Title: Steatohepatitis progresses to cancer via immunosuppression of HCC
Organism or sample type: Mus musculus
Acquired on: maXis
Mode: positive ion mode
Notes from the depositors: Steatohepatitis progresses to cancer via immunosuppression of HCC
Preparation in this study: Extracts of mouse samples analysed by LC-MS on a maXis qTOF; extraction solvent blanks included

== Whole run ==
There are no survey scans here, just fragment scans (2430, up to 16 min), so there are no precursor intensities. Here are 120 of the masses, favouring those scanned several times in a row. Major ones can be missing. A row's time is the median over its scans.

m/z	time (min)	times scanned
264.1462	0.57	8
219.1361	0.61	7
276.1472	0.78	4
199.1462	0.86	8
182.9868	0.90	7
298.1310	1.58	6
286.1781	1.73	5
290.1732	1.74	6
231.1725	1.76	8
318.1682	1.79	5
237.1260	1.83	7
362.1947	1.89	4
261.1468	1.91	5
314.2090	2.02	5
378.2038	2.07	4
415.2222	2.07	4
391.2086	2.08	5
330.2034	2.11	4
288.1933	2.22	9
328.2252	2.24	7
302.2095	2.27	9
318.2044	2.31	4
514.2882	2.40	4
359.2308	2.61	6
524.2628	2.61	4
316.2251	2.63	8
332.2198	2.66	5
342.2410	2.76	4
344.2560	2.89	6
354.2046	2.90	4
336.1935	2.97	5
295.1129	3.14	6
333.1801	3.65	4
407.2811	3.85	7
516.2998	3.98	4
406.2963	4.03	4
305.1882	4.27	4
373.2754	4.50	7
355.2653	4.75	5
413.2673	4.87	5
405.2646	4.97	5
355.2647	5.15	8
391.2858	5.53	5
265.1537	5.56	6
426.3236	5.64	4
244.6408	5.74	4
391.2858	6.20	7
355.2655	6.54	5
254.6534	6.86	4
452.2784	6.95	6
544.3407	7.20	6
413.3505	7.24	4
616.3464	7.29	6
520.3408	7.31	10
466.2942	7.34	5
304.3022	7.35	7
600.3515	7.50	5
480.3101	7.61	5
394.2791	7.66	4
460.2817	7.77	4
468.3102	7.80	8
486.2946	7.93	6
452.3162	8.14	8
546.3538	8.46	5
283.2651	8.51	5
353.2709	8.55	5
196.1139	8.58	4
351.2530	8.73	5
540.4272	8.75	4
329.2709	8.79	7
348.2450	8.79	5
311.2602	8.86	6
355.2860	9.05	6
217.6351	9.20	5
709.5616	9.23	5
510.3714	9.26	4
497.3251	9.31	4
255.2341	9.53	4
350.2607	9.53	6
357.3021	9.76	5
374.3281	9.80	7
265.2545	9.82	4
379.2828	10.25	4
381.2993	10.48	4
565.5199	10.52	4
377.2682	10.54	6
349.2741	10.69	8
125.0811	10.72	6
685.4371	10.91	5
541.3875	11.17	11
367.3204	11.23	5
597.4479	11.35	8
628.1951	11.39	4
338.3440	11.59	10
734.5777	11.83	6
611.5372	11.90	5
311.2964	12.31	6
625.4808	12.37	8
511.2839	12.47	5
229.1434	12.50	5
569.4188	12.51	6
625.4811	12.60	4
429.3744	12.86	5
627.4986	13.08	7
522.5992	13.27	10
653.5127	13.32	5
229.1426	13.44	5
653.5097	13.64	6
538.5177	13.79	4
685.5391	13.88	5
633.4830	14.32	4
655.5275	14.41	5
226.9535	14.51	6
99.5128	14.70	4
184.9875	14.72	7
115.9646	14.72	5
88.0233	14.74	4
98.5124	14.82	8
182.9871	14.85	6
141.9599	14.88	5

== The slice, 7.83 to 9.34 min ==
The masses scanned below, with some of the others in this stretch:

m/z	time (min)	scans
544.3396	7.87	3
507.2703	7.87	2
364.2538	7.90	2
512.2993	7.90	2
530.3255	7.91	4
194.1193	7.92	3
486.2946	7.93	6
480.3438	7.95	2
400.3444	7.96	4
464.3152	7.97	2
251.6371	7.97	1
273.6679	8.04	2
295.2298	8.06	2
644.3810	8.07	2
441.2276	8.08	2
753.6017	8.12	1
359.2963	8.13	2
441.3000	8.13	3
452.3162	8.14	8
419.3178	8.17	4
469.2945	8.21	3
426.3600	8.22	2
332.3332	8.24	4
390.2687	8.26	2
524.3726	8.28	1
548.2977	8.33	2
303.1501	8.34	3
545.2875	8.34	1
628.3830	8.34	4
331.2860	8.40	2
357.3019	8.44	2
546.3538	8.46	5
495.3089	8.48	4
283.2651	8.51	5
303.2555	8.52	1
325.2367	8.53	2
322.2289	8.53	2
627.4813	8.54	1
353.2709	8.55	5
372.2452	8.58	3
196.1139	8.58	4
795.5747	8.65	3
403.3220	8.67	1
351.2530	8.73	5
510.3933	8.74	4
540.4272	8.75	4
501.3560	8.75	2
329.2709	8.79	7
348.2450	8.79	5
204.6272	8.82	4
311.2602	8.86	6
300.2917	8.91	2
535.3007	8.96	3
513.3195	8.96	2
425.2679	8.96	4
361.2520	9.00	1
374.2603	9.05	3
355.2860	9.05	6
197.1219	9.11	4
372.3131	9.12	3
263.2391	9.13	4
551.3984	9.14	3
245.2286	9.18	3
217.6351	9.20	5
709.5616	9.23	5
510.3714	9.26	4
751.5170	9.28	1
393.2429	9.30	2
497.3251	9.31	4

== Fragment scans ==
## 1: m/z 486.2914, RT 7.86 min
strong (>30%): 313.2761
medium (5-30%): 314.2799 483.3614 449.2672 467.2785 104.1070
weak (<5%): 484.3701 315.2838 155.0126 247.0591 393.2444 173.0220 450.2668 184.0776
Tentatively the lipid LPG 16:0 (C22H45O9P, [M+H]+). What was isolated is the M+1 isotope of that ion.

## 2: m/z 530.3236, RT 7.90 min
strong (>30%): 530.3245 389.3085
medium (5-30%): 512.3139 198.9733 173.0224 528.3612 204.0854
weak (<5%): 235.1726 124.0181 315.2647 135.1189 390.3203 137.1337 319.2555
Fragments are those of a lysophosphatidylethanolamine. Mass fits LPE 22:4, C27H48NO7P, as [M+H]+.
Assigned peaks:
- 135.1189 = C10H15+
- 137.1337 = C10H17+
- 235.1726 = C15H23O2+
- 389.3085 = C25H41O3+
- 512.3139 = C27H47NO6P+ (loss of H2O)
- 530.3245 = precursor

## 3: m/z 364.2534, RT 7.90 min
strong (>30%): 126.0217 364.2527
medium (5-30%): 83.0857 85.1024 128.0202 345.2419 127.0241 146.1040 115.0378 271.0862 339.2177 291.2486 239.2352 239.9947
[M+H]+ of C18H37NO4S; probably Tau-C16:0, CCCCCCCCCCCCCCCC(=O)NCCS(=O)(=O)O or a near isomer. Likely class: Fatty Acyls.
Chance of each structure for C18H37NO4S [M+H]+:
- Tau-C16:0, CCCCCCCCCCCCCCCC(=O)NCCS(=O)(=O)O, p=0.45
- 1-(hexadecanoylamino)ethanesulfonic acid, CCCCCCCCCCCCCCCC(=O)NC(C)S(=O)(=O)O, p=0.04
- other, p=0.51
Assigned peaks:
- 83.0857 = C6H11+
- 85.1024 = C6H13+
- 115.0378 = C5H7O3+
- 126.0217 = C2H8NO3S+
- 239.2352 = C16H31O+
- 364.2527 = precursor

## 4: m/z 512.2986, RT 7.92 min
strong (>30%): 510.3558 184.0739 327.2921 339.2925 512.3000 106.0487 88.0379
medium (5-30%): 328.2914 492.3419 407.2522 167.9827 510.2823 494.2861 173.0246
Composition C23H47NO9P+; not identified further. Likely class: Glycerophospholipids.
Assigned peaks:
- 88.0379 = C3H6NO2+
- 106.0487 = C3H8NO3+
- 184.0739 = C5H15NO4P+
- 327.2921 = C20H39O3+
- 339.2925 = C21H39O3+
- 494.2861 = C23H45NO8P+ (loss of H2O)
- 512.3000 = precursor

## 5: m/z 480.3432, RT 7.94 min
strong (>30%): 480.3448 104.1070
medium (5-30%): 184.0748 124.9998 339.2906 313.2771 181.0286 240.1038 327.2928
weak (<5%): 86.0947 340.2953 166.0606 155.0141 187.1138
Likely formula C24H50NO6P ([M+H]+, ion C24H51NO6P+). Likely class: Glycerophospholipids.
Assigned peaks:
- 104.1070 = C5H14NO+
- 124.9998 = C2H6O4P+
- 187.1138 = C13H15O+
- 313.2771 = C19H37O3+
- 327.2928 = C20H39O3+
- 339.2906 = C21H39O3+
- 480.3448 = precursor

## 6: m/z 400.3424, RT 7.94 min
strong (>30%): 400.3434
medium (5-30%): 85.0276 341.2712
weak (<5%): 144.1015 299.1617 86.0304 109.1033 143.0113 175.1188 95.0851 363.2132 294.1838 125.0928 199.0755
Level 3: CAR 16:0 | C23H45NO4 | [M+H]+. The spectrum gives chain length, not branching or attachment site.
Assigned peaks:
- 85.0276 = C4H5O2+
- 95.0851 = C7H11+
- 109.1033 = C8H13+
- 144.1015 = C7H14NO2+
- 341.2712 = C20H37O4+ (loss of C3H9N)

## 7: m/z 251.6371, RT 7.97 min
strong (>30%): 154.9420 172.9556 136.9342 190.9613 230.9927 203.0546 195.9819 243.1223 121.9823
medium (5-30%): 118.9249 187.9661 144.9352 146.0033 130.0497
Likely inorganic or metal-containing ion. A better scan would help confirm this.

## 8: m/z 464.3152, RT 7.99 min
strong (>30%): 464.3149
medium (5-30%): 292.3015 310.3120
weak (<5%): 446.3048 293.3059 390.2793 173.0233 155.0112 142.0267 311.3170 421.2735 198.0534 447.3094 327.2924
Likely formula C23H46NO6P ([M+H]+, ion C23H47NO6P+). Likely class: Glycerophospholipids.
Chance of each structure for C23H46NO6P [M+H]+:
- CCCCCC=CCC=CCCCCCCCCNCCOP(=O)(O)OCC(O)CO (in silico), p=0.14
- other, p=0.86
Assigned peaks:
- 142.0267 = C2H9NO4P+
- 155.0112 = C3H8O5P+
- 292.3015 = C20H38N+
- 310.3120 = C20H40NO+
- 327.2924 = C20H39O3+
- 390.2793 = C20H41NO4P+ (loss of C3H6O2)
- 421.2735 = C21H42O6P+ (loss of C2H5N)
- 446.3048 = C23H45NO5P+ (loss of H2O)
- 464.3149 = precursor

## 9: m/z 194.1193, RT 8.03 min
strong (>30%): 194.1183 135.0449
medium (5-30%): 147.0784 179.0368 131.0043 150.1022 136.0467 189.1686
Best ion formula, uncertain: C11H16NO2+.
Assigned peaks:
- 135.0449 = C8H7O2+ (loss of C3H9N)
- 194.1183 = precursor

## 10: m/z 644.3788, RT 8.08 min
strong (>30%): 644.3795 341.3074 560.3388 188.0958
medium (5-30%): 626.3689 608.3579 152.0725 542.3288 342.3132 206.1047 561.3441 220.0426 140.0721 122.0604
Likely formula C29H58NO12P ([M+H]+, ion C29H59NO12P+). Likely class: Glycerophospholipids.
Chance of each structure for C29H58NO12P [M+H]+:
- CCCCCCCCCCCCCCCCCC(=O)OCC(O)COP(=O)(O)OCCNCC1(O)OCC(O)C(O)C1O, p=0.32
- CCCCCCCCCCCCCCCCCC(=O)OC(CO)COP(=O)(O)OCCNCC1(O)OCC(O)C(O)C1O, p=0.17
- other, p=0.51
Assigned peaks:
- 122.0604 = C7H8NO+
- 140.0721 = C7H10NO2+
- 152.0725 = C8H10NO2+
- 206.1047 = C8H16NO5+
- 341.3074 = C21H41O3+
- 608.3579 = C29H55NO10P+ (loss of 2 H2O)
- 626.3689 = C29H57NO11P+ (loss of H2O)
- 644.3795 = precursor

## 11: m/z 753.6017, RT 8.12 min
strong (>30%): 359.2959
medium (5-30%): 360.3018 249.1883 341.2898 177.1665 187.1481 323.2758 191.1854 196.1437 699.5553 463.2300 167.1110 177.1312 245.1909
Best ion formula, uncertain: C48H81O6+.
Assigned peaks:
- 177.1665 = C13H21+
- 187.1481 = C14H19+
- 245.1909 = C17H25O+
- 249.1883 = C16H25O2+
- 323.2758 = C24H35+
- 359.2959 = C24H39O2+
- 699.5553 = C44H75O6+ (loss of C4H6)

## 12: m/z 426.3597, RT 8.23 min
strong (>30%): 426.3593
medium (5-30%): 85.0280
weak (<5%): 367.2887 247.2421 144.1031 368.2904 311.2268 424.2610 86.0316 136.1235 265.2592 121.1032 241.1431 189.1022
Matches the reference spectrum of CAR 18:1: C25H47NO4, ion [M+H]+. Class: acylcarnitine.
Assigned peaks:
- 85.0280 = C4H5O2+
- 144.1031 = C7H14NO2+
- 241.1431 = C13H21O4+
- 247.2421 = C18H31+
- 367.2887 = C22H39O4+ (loss of C3H9N)
- 426.3593 = precursor

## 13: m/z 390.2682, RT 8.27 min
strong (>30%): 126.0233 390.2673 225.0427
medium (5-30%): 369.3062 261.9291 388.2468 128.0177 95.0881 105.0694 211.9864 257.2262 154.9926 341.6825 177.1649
Tentatively the lipid FA 18:1 amide of taurine (C20H39NO4S, [M+H]+).

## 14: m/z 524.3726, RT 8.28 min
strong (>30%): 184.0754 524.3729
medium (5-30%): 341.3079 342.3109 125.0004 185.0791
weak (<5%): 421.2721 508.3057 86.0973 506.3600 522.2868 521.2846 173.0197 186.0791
Composition C26H55NO7P+; not identified further. Likely class: Glycerophospholipids.
Assigned peaks:
- 125.0004 = C2H6O4P+
- 341.3079 = C21H41O3+
- 524.3729 = precursor

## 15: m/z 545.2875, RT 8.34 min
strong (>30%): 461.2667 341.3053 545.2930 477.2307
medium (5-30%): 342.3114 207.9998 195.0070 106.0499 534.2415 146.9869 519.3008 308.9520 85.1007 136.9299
Small ions: 106.0499 C3H8NO3+, 85.1007 C6H13+. No confident formula. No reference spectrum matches.

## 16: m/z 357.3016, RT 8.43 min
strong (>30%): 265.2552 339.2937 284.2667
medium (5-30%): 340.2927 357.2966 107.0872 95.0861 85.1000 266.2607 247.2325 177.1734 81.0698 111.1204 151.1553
Composition C21H41O4+; not identified further.
Assigned peaks:
- 81.0698 = C6H9+
- 85.1000 = C6H13+
- 95.0861 = C7H11+
- 107.0872 = C8H11+
- 265.2552 = C18H33O+ (loss of C3H8O3)
- 339.2937 = C21H39O3+ (loss of H2O)

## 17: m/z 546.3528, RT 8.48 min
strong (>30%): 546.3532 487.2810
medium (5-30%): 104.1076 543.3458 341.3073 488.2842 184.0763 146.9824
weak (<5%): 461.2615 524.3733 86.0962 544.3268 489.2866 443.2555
Level 3: C26H54NO7P | [M+Na]+ | LPC 18:0 or isomer. Belongs to lysophosphatidylcholine.
Assigned peaks:
- 86.0962 = C5H12N+
- 104.1076 = C5H14NO+
- 146.9824 = C2H5NaO4P+
- 341.3073 = C21H41O3+
- 487.2810 = C23H45NaO7P+ (loss of C3H9N)
- 546.3532 = precursor

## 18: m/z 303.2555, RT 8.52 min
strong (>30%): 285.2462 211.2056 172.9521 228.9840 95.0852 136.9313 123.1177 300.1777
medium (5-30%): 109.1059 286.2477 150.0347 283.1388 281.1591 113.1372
Probably MG 14:0, C17H34O4, as [M+H]+. Much of the strong signal is not assigned to this ion.

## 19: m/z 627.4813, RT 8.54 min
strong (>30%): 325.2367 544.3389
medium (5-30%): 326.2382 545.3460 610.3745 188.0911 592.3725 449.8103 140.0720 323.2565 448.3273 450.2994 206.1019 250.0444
Comes out with scan 18, and the two masses fit one molecule, C17H34O4, as [M+H]+ there and [2M+Na]+ here. That would make the ion C34H68NaO8+.

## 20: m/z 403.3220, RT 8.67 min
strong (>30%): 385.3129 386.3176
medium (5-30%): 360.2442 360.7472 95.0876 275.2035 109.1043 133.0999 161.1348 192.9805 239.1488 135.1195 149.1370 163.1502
Composition C26H43O3+; not identified further.
Assigned peaks:
- 95.0876 = C7H11+
- 133.0999 = C10H13+
- 161.1348 = C12H17+
- 163.1502 = C12H19+
- 275.2035 = C18H27O2+
- 385.3129 = C26H41O2+ (loss of H2O)

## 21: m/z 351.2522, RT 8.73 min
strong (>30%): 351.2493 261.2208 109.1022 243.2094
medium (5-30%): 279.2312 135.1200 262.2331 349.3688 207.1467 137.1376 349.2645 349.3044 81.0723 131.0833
[M+Na]+ of MG 16:1, C19H36O4. This ion alone may not settle the call.
Assigned peaks:
- 109.1022 = C8H13+
- 351.2493 = precursor

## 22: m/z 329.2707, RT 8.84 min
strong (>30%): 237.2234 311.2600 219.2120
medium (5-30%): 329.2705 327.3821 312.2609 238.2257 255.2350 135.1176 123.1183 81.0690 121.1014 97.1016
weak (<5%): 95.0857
Appears at about the same time as scan 21, and together they fit one molecule, C19H36O4, as [M+Na]+ there and [M+H]+ here. The ion is then C19H37O4+.
Assigned peaks:
- 81.0690 = C6H9+
- 95.0857 = C7H11+
- 97.1016 = C7H13+
- 121.1014 = C9H13+
- 123.1183 = C9H15+
- 135.1176 = C10H15+
- 219.2120 = C16H27+
- 237.2234 = C16H29O+ (loss of C3H8O3)
- 255.2350 = C16H31O2+ (loss of C3H6O2)
- 311.2600 = C19H35O3+ (loss of H2O)
- 329.2705 = precursor

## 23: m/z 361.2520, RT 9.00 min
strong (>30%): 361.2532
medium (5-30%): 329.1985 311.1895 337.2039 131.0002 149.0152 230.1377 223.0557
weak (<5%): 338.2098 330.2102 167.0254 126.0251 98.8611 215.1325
Mass differences fit CH5N to 330.2102. No confident formula. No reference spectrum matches.

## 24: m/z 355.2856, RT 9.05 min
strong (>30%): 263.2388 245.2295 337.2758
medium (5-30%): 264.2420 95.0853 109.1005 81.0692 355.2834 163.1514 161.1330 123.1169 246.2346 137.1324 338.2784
[M+H]+ of MG 18:2, C21H38O4; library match, given at the level the spectrum supports.
Assigned peaks:
- 81.0692 = C6H9+
- 95.0853 = C7H11+
- 109.1005 = C8H13+
- 123.1169 = C9H15+
- 137.1324 = C10H17+
- 161.1330 = C12H17+
- 245.2295 = C18H29+
- 263.2388 = C18H31O+ (loss of C3H8O3)
- 337.2758 = C21H37O3+ (loss of H2O)
- 355.2834 = precursor

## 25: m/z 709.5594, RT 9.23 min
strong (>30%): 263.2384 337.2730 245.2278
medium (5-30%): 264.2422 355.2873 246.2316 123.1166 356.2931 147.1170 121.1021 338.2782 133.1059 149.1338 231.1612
Composition C42H77O8+; not identified further.
Assigned peaks:
- 121.1021 = C9H13+
- 123.1166 = C9H15+
- 147.1170 = C11H15+
- 149.1338 = C11H17+
- 231.1612 = C12H23O4+
- 245.2278 = C18H29+
- 263.2384 = C18H31O+
- 337.2730 = C21H37O3+
- 355.2873 = C21H39O4+

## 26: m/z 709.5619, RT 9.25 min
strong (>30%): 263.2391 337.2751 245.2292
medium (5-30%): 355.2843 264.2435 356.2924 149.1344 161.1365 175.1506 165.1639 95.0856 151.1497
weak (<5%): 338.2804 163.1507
Composition C42H77O8+; not identified further.
Assigned peaks:
- 95.0856 = C7H11+
- 149.1344 = C11H17+
- 151.1497 = C11H19+
- 165.1639 = C12H21+
- 175.1506 = C13H19+
- 245.2292 = C18H29+
- 263.2391 = C18H31O+
- 337.2751 = C21H37O3+
- 355.2843 = C21H39O4+

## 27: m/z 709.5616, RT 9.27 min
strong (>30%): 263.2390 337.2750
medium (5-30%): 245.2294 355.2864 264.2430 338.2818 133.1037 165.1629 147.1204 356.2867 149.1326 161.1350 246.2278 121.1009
Composition C42H77O8+; not identified further.
Assigned peaks:
- 121.1009 = C9H13+
- 149.1326 = C11H17+
- 165.1629 = C12H21+
- 245.2294 = C18H29+
- 263.2390 = C18H31O+
- 337.2750 = C21H37O3+
- 355.2864 = C21H39O4+

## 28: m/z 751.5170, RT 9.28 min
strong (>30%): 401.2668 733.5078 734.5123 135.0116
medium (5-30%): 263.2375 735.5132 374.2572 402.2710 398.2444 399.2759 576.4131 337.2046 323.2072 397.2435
Mass differences fit H2O to 733.5078. Candidate ion formulas, none certain: C41H71N2O10+, score 0.27. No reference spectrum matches.

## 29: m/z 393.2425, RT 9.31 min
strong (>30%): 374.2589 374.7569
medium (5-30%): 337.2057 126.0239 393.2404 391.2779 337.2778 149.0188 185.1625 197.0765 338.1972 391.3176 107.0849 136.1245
No confident formula. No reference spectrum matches.

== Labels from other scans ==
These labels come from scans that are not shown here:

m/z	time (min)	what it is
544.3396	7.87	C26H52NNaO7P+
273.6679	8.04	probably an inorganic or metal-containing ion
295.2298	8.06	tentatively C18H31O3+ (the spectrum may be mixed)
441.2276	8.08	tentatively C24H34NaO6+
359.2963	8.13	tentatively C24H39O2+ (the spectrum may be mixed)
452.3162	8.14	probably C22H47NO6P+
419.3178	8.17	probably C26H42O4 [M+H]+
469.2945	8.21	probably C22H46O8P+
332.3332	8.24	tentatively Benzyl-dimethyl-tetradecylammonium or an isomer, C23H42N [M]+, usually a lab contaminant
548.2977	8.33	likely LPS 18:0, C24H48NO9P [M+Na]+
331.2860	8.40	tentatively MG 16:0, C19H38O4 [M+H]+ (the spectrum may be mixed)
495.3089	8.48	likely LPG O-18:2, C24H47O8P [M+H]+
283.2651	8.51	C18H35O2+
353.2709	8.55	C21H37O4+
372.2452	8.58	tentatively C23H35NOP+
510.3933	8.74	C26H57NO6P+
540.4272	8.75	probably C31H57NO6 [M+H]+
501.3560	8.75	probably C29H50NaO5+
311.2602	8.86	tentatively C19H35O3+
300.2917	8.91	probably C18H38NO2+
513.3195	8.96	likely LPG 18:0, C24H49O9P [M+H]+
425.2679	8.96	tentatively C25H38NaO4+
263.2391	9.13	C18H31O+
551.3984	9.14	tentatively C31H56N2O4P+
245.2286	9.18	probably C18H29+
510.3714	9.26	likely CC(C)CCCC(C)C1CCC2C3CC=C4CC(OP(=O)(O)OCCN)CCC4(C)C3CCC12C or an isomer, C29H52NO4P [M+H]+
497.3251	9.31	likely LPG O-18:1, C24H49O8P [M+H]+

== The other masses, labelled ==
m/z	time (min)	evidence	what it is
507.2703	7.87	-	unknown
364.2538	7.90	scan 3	likely Tau-C16:0 or an isomer, C18H37NO4S [M+H]+
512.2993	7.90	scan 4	C23H47NO9P+
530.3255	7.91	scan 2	LPE 22:4, C27H48NO7P [M+H]+
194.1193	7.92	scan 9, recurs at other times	tentatively C11H16NO2+ (perhaps background, or a peak's tail)
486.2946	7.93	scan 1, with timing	probably [M+Na]+ of the molecule that gives 464.3152 (C23H46NO6P)
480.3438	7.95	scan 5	probably C24H50NO6P [M+H]+
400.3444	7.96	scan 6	CAR 16:0, C23H45NO4 [M+H]+
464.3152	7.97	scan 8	probably C23H46NO6P [M+H]+
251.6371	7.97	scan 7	probably an inorganic or metal-containing ion
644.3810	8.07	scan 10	probably C29H58NO12P [M+H]+
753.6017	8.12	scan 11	tentatively C48H81O6+
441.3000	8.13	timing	probably [M+Na]+ of the molecule that gives 419.3178 (C26H42O4)
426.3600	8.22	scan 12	putatively CAR 18:1, C25H47NO4 [M+H]+
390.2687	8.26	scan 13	tentatively FA 18:1 amide of taurine, C20H39NO4S [M+H]+
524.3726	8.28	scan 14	C26H55NO7P+
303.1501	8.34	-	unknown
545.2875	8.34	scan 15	unknown
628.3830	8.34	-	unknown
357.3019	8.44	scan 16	C21H41O4+
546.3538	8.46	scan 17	tentatively LPC 18:0 or an isomer, C26H54NO7P [M+Na]+
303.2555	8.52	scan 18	likely MG 14:0, C17H34O4 [M+H]+ (the spectrum may be mixed)
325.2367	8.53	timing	probably [M+Na]+ of the molecule that gives 303.2555 (likely MG 14:0)
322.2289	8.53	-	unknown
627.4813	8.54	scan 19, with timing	probably [2M+Na]+ of the molecule that gives 303.2555 (likely MG 14:0)
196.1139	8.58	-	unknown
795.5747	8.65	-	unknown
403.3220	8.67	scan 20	C26H43O3+
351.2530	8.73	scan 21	likely MG 16:1, C19H36O4 [M+Na]+
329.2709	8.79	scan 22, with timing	probably [M+H]+ of the molecule that gives 351.2530 (likely MG 16:1)
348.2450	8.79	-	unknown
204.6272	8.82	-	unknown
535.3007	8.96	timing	probably [M+Na]+ of the molecule that gives 513.3195 (likely LPG 18:0)
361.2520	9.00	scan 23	unknown
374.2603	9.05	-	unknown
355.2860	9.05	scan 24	putatively MG 18:2, C21H38O4 [M+H]+
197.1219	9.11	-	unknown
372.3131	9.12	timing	probably [M+NH4]+ of the molecule that gives 355.2860 (putatively MG 18:2)
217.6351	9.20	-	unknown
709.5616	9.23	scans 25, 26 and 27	C42H77O8+
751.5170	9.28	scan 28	unknown
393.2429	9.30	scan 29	unknown

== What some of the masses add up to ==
- At 7.97 min, 2 masses probably come from one molecule, C23H46NO6P: 464.3152 [M+H]+ and 486.2946 [M+Na]+.
- At 8.17 min, 2 masses probably come from one molecule, C26H42O4: 419.3178 [M+H]+ and 441.3000 [M+Na]+.
- At 8.52 min, 3 masses probably come from one molecule, likely MG 14:0 (C17H34O4): 303.2555 [M+H]+, 325.2367 [M+Na]+ and 627.4813 [2M+Na]+.
- At 8.73 min, 2 masses probably come from one molecule, likely MG 16:1 (C19H36O4): 351.2530 [M+Na]+ and 329.2709 [M+H]+.
- At 8.96 min, 2 masses probably come from one molecule, likely LPG 18:0 (C24H49O9P): 513.3195 [M+H]+ and 535.3007 [M+Na]+.
- At 9.05 min, 2 masses probably come from one molecule, putatively MG 18:2 (C21H38O4): 355.2860 [M+H]+ and 372.3131 [M+NH4]+.